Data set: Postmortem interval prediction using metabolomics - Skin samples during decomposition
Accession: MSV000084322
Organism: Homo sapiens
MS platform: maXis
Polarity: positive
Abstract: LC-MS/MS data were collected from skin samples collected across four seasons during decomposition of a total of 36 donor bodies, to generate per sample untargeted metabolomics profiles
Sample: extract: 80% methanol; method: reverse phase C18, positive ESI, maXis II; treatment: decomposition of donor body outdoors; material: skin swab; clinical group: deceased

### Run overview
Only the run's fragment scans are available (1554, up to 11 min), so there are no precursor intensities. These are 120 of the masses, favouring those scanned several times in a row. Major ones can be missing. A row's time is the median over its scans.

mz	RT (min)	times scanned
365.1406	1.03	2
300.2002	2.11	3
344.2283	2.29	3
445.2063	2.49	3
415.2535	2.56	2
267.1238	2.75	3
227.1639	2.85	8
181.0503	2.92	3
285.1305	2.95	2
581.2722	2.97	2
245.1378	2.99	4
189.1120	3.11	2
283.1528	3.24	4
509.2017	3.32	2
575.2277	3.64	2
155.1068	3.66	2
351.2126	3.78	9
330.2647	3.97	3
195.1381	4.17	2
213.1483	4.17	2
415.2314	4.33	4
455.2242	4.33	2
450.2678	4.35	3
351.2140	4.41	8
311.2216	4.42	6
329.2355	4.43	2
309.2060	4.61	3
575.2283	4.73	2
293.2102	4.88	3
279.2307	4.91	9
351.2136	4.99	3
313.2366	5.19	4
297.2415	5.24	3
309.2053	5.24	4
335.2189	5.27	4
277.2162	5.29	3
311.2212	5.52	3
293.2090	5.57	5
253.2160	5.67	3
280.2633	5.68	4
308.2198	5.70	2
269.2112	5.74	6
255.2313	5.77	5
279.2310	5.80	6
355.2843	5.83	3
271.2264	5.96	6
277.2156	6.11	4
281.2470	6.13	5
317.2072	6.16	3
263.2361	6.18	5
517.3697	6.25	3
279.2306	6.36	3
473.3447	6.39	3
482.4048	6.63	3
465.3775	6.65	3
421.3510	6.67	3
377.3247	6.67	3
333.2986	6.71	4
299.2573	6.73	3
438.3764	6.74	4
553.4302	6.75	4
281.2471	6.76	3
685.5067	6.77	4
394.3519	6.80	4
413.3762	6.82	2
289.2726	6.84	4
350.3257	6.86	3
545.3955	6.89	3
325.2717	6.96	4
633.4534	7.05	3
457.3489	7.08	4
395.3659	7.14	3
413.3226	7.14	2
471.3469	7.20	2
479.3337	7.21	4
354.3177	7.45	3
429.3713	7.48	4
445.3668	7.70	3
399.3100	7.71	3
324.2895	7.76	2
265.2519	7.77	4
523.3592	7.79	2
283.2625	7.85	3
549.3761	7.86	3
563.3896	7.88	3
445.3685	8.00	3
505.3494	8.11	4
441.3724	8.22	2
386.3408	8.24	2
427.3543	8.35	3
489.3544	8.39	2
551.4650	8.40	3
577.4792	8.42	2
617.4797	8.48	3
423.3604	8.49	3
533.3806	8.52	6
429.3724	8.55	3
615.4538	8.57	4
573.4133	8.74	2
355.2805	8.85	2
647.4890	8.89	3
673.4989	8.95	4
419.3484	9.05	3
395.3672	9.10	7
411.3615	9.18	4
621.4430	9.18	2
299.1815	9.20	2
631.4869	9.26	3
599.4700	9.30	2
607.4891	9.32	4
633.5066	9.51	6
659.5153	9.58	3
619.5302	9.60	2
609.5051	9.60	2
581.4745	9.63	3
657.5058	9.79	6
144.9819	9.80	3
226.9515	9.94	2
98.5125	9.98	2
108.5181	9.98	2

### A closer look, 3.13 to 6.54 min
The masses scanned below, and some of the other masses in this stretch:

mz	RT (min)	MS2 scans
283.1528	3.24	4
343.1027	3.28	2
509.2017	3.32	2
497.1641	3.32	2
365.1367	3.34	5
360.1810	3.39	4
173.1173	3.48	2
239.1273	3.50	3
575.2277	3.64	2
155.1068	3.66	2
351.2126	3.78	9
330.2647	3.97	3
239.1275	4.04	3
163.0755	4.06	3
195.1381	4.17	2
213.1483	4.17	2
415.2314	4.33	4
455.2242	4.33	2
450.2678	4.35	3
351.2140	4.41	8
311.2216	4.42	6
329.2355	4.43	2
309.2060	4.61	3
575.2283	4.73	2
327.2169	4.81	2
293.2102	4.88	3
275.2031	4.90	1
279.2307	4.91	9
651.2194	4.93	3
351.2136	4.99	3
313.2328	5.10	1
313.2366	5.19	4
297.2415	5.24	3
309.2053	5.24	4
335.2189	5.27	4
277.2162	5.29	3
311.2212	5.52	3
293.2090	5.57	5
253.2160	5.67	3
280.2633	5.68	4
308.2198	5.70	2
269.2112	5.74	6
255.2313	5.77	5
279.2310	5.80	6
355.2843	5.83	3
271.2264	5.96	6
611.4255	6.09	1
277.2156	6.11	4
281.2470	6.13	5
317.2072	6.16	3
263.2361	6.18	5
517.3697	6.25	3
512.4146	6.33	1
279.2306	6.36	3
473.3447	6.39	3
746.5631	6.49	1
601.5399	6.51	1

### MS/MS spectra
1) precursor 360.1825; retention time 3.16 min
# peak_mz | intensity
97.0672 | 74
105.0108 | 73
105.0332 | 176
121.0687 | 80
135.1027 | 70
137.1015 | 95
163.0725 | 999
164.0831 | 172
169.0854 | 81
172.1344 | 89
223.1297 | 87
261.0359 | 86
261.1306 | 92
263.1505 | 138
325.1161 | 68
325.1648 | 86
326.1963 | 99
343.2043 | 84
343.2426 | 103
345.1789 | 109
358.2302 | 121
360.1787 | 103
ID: Best ion formula, uncertain: C20H26NO5+. This scan alone may not settle the call. Much of the strong signal is not assigned to this ion.

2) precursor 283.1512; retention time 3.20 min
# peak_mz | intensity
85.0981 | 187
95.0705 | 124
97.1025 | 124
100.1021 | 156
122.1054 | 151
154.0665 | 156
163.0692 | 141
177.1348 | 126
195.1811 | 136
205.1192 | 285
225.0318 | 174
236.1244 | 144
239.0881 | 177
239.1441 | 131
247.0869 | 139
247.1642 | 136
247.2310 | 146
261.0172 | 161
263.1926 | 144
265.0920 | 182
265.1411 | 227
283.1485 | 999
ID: Losses from the precursor: H2O to 265.1411. By mass alone: 97.1025 C7H13+. No confident formula. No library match.

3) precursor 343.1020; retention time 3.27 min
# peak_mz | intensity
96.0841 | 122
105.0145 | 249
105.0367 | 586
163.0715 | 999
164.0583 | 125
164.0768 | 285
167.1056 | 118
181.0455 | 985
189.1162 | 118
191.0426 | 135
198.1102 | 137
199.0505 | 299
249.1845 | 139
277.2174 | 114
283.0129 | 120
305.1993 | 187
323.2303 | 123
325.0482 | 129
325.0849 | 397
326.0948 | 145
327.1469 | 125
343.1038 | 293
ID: Composition C15H19O9+; not identified further. This scan alone may not settle the call. Much of the strong signal is not assigned to this ion.

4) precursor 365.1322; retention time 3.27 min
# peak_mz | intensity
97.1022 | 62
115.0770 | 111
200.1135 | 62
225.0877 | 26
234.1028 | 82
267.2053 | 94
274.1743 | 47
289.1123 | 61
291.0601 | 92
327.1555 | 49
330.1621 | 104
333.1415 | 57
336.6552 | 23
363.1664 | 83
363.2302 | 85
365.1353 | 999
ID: Best ion formula, uncertain: C20H22NaO5+. This ion alone may not settle the call.

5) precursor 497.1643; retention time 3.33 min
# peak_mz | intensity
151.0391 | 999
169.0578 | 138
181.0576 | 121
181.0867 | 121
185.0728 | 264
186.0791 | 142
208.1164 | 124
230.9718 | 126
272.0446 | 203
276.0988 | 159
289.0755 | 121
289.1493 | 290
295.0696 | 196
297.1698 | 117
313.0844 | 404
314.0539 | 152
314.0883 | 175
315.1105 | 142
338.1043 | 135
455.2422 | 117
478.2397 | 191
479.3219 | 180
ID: Best ion formula, uncertain: C23H29O12+. This scan alone may not settle the call. Much of the strong signal is not assigned to this ion.

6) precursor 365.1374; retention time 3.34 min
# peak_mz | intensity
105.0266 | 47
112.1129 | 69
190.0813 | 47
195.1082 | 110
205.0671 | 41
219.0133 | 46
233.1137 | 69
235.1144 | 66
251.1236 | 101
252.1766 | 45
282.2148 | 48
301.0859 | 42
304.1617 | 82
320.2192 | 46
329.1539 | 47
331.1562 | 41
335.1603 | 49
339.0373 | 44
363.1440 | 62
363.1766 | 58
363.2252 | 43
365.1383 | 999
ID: Best ion formula, uncertain: C20H22NaO5+. This ion alone may not settle the call.

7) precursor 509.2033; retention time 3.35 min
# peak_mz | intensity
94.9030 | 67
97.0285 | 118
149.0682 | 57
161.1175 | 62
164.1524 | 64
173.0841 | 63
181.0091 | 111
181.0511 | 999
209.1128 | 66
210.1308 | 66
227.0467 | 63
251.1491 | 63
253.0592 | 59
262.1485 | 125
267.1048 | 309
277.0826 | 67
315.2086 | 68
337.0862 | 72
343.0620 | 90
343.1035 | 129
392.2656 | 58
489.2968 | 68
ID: Likely formula C25H32O11 ([M+H]+, ion C25H33O11+). Confidence 0.87. Likely class: Tannins. This scan alone may not settle the call.
Peaks: m/z 97.0285 C5H5O2+ | m/z 161.1175 C8H17O3+ | m/z 181.0511 C9H9O4+ | m/z 251.1491 C11H23O6+ | m/z 267.1048 C10H19O8+ | m/z 343.1035 C15H19O9+

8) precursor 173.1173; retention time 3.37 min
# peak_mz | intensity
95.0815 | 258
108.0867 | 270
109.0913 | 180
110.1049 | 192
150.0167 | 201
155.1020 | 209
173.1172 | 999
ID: Composition C9H17O3+; not identified further. This scan alone may not settle the call. Much of the strong signal is not assigned to this ion.

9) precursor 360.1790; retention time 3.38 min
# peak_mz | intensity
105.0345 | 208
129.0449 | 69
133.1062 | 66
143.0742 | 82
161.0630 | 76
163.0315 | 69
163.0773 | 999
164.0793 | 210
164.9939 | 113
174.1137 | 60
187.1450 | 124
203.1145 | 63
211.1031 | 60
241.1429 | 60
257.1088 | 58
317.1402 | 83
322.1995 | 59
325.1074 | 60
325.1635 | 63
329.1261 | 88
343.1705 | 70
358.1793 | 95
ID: Composition C20H26NO5+; not identified further. This scan alone may not settle the call. Much of the strong signal is not assigned to this ion.

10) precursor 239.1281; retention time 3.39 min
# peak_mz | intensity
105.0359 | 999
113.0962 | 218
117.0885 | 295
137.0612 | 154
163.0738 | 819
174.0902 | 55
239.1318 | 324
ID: Likely formula C13H18O4 ([M+H]+, ion C13H19O4+).

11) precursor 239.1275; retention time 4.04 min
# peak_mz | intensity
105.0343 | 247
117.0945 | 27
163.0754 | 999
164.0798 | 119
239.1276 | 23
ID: Likely formula C13H18O4 ([M+H]+, ion C13H19O4+). Confidence 1.00.
Peaks: m/z 105.0343 C7H5O+ | m/z 163.0754 C10H11O2+ (loss of C3H8O2) | m/z 239.1276 C13H19O4+ precursor

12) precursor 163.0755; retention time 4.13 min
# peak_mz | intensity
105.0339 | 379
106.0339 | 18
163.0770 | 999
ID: Composition C10H11O2+; not identified further. May be an in-source fragment. Confidence 0.95.
Peaks: m/z 105.0339 C7H5O+ (loss of C3H6O) | m/z 163.0770 C10H11O2+ precursor

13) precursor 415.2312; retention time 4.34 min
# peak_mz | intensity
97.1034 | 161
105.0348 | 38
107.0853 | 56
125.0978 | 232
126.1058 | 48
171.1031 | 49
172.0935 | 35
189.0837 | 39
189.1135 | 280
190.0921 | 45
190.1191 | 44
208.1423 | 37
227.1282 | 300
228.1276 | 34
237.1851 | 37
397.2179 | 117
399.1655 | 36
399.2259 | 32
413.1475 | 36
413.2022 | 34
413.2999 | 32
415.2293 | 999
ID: Composition C21H35O8+; not identified further. May be an in-source fragment. Confidence 0.96.
Peaks: m/z 105.0348 C7H5O+ | m/z 107.0853 C8H11+ | m/z 125.0978 C8H13O+ | m/z 171.1031 C9H15O3+ | m/z 189.1135 C9H17O4+ | m/z 227.1282 C12H19O4+ | m/z 237.1851 C15H25O2+ | m/z 397.2179 C21H33O7+ (loss of H2O) | m/z 415.2293 C21H35O8+ precursor

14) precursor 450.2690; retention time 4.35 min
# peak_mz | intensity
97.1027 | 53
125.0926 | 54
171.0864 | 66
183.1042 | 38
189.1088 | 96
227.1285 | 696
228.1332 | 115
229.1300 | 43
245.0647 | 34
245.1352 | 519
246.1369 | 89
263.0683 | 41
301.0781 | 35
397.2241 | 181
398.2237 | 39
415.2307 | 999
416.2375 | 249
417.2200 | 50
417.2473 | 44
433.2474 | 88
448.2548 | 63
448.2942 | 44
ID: Best ion formula, uncertain: C21H40NO9+.
Peaks: m/z 97.1027 C7H13+ | m/z 227.1285 C12H19O4+ | m/z 245.1352 C19H17+ | m/z 397.2241 C21H33O7+ (loss of 2 H2O + NH3) | m/z 415.2307 C21H35O8+ (loss of H2O + NH3) | m/z 433.2474 C21H37O9+ (loss of NH3)

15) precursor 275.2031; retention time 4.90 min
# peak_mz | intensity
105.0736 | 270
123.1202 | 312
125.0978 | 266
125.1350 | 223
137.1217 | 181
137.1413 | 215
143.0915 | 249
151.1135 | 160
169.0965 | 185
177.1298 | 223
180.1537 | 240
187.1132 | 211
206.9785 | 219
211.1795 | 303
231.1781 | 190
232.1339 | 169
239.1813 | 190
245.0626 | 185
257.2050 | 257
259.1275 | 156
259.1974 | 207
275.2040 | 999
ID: Best ion formula, uncertain: C18H27O2+. This scan alone may not settle the call. Much of the strong signal is not assigned to this ion.

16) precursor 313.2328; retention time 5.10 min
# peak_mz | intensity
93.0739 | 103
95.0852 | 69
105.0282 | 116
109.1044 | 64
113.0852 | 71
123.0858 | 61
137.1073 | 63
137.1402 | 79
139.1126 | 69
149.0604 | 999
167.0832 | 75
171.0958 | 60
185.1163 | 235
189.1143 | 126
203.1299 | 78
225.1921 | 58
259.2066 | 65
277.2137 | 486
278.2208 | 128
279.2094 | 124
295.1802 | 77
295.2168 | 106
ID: Composition C18H33O4+; not identified further. This scan alone may not settle the call. Confidence 0.94.
Peaks: m/z 95.0852 C7H11+ | m/z 139.1126 C9H15O+ | m/z 149.0604 C9H9O2+ | m/z 185.1163 C10H17O3+ | m/z 189.1143 C9H17O4+ | m/z 203.1299 C10H19O4+ | m/z 259.2066 C18H27O+ (loss of 3 H2O) | m/z 277.2137 C18H29O2+ (loss of 2 H2O)

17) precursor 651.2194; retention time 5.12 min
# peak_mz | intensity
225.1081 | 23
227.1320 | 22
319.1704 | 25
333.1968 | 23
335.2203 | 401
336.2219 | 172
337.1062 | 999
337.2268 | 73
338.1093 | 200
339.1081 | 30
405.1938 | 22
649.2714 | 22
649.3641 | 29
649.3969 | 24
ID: Composition C36H36NaO10+; not identified further. Confidence 0.98.

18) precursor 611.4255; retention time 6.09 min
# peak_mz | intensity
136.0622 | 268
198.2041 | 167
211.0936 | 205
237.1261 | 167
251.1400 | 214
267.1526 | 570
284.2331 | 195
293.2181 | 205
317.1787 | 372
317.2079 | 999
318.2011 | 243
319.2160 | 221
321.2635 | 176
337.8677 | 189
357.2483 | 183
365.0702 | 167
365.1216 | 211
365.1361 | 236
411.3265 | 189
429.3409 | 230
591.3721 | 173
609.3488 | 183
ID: Composition C36H60NaO6+; not identified further. This ion alone may not settle the call. Much of the strong signal is not assigned to this ion.

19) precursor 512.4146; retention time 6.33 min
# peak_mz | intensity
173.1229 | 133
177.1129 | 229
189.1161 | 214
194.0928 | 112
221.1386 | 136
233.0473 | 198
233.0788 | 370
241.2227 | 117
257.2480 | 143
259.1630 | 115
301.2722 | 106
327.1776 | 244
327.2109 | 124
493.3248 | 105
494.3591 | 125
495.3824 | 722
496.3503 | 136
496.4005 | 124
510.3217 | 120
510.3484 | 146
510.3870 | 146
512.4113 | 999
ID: Best ion formula, uncertain: C26H58NO8+. This ion alone may not settle the call.

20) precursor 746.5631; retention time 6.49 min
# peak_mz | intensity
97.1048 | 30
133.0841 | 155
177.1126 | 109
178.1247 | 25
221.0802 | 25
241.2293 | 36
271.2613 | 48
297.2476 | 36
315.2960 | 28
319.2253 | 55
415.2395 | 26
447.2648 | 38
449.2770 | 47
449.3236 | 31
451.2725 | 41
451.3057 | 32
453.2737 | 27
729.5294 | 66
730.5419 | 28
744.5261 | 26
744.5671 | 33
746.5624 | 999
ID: Best ion formula, uncertain: C37H80NO13+. This scan alone may not settle the call.

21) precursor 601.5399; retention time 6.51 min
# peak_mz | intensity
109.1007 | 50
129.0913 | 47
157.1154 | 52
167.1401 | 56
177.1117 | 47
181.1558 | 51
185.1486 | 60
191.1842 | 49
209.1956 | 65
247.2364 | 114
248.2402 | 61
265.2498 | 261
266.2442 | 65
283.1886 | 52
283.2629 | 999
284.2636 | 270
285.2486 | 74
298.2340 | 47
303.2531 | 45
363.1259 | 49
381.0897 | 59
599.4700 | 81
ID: Best ion formula, uncertain: C36H73O6+. Confidence 0.63.
Peaks: m/z 109.1007 C8H13+ | m/z 129.0913 C7H13O2+ | m/z 265.2498 C18H33O+ | m/z 283.1886 C16H27O4+ | m/z 283.2629 C18H35O2+ | m/z 303.2531 C17H35O4+

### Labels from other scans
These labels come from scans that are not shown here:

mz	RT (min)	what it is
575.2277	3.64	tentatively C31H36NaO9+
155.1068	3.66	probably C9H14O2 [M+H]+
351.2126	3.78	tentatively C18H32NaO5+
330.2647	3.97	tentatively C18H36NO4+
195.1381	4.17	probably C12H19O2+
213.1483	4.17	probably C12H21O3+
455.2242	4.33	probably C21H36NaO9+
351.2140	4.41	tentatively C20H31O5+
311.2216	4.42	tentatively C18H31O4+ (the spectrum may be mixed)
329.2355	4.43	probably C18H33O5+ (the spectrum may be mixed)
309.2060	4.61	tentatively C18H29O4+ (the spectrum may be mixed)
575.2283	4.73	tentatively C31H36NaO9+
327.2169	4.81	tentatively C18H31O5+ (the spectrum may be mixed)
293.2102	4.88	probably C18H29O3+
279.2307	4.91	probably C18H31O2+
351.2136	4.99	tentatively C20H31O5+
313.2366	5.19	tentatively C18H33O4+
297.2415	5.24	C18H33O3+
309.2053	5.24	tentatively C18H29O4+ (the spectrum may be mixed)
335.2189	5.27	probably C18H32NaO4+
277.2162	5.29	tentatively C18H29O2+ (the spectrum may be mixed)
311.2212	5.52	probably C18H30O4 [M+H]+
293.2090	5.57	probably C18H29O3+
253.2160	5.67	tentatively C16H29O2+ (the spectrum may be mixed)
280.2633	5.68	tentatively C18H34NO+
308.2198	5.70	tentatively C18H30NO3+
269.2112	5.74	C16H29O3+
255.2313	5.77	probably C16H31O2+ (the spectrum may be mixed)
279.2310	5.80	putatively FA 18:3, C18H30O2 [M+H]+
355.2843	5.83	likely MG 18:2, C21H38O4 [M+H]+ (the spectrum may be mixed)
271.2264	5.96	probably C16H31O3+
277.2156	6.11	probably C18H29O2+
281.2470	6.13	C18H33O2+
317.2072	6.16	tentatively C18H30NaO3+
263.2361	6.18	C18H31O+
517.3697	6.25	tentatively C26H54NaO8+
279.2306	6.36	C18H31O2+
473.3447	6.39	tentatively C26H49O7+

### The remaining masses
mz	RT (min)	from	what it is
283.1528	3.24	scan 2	unlabelled
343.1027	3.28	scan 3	probably C15H19O9+ (the spectrum may be mixed)
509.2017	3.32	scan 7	probably C25H32O11 [M+H]+
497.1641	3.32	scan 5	tentatively C23H29O12+ (the spectrum may be mixed)
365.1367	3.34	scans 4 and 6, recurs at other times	tentatively C20H22NaO5+ (perhaps background, or a peak's tail)
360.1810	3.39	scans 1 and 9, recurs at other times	tentatively C20H26NO5+ (the spectrum may be mixed) (perhaps background, or a peak's tail)
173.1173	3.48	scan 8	probably C9H17O3+ (the spectrum may be mixed)
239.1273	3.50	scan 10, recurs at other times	probably C13H18O4 [M+H]+ (perhaps background, or a peak's tail)
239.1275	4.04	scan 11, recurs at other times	probably C13H18O4 [M+H]+ (perhaps background, or a peak's tail)
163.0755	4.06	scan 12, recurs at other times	C10H11O2+ (perhaps background, or a peak's tail)
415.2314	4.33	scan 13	probably C21H35O8+
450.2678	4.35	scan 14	tentatively C21H40NO9+
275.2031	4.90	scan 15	tentatively C18H27O2+ (the spectrum may be mixed)
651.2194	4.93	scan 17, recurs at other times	C36H36NaO10+ (perhaps background, or a peak's tail)
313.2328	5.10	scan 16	probably C18H33O4+
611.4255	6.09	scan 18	probably C36H60NaO6+ (the spectrum may be mixed)
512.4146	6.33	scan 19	tentatively C26H58NO8+
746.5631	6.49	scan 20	tentatively C37H80NO13+
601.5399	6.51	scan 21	tentatively C36H73O6+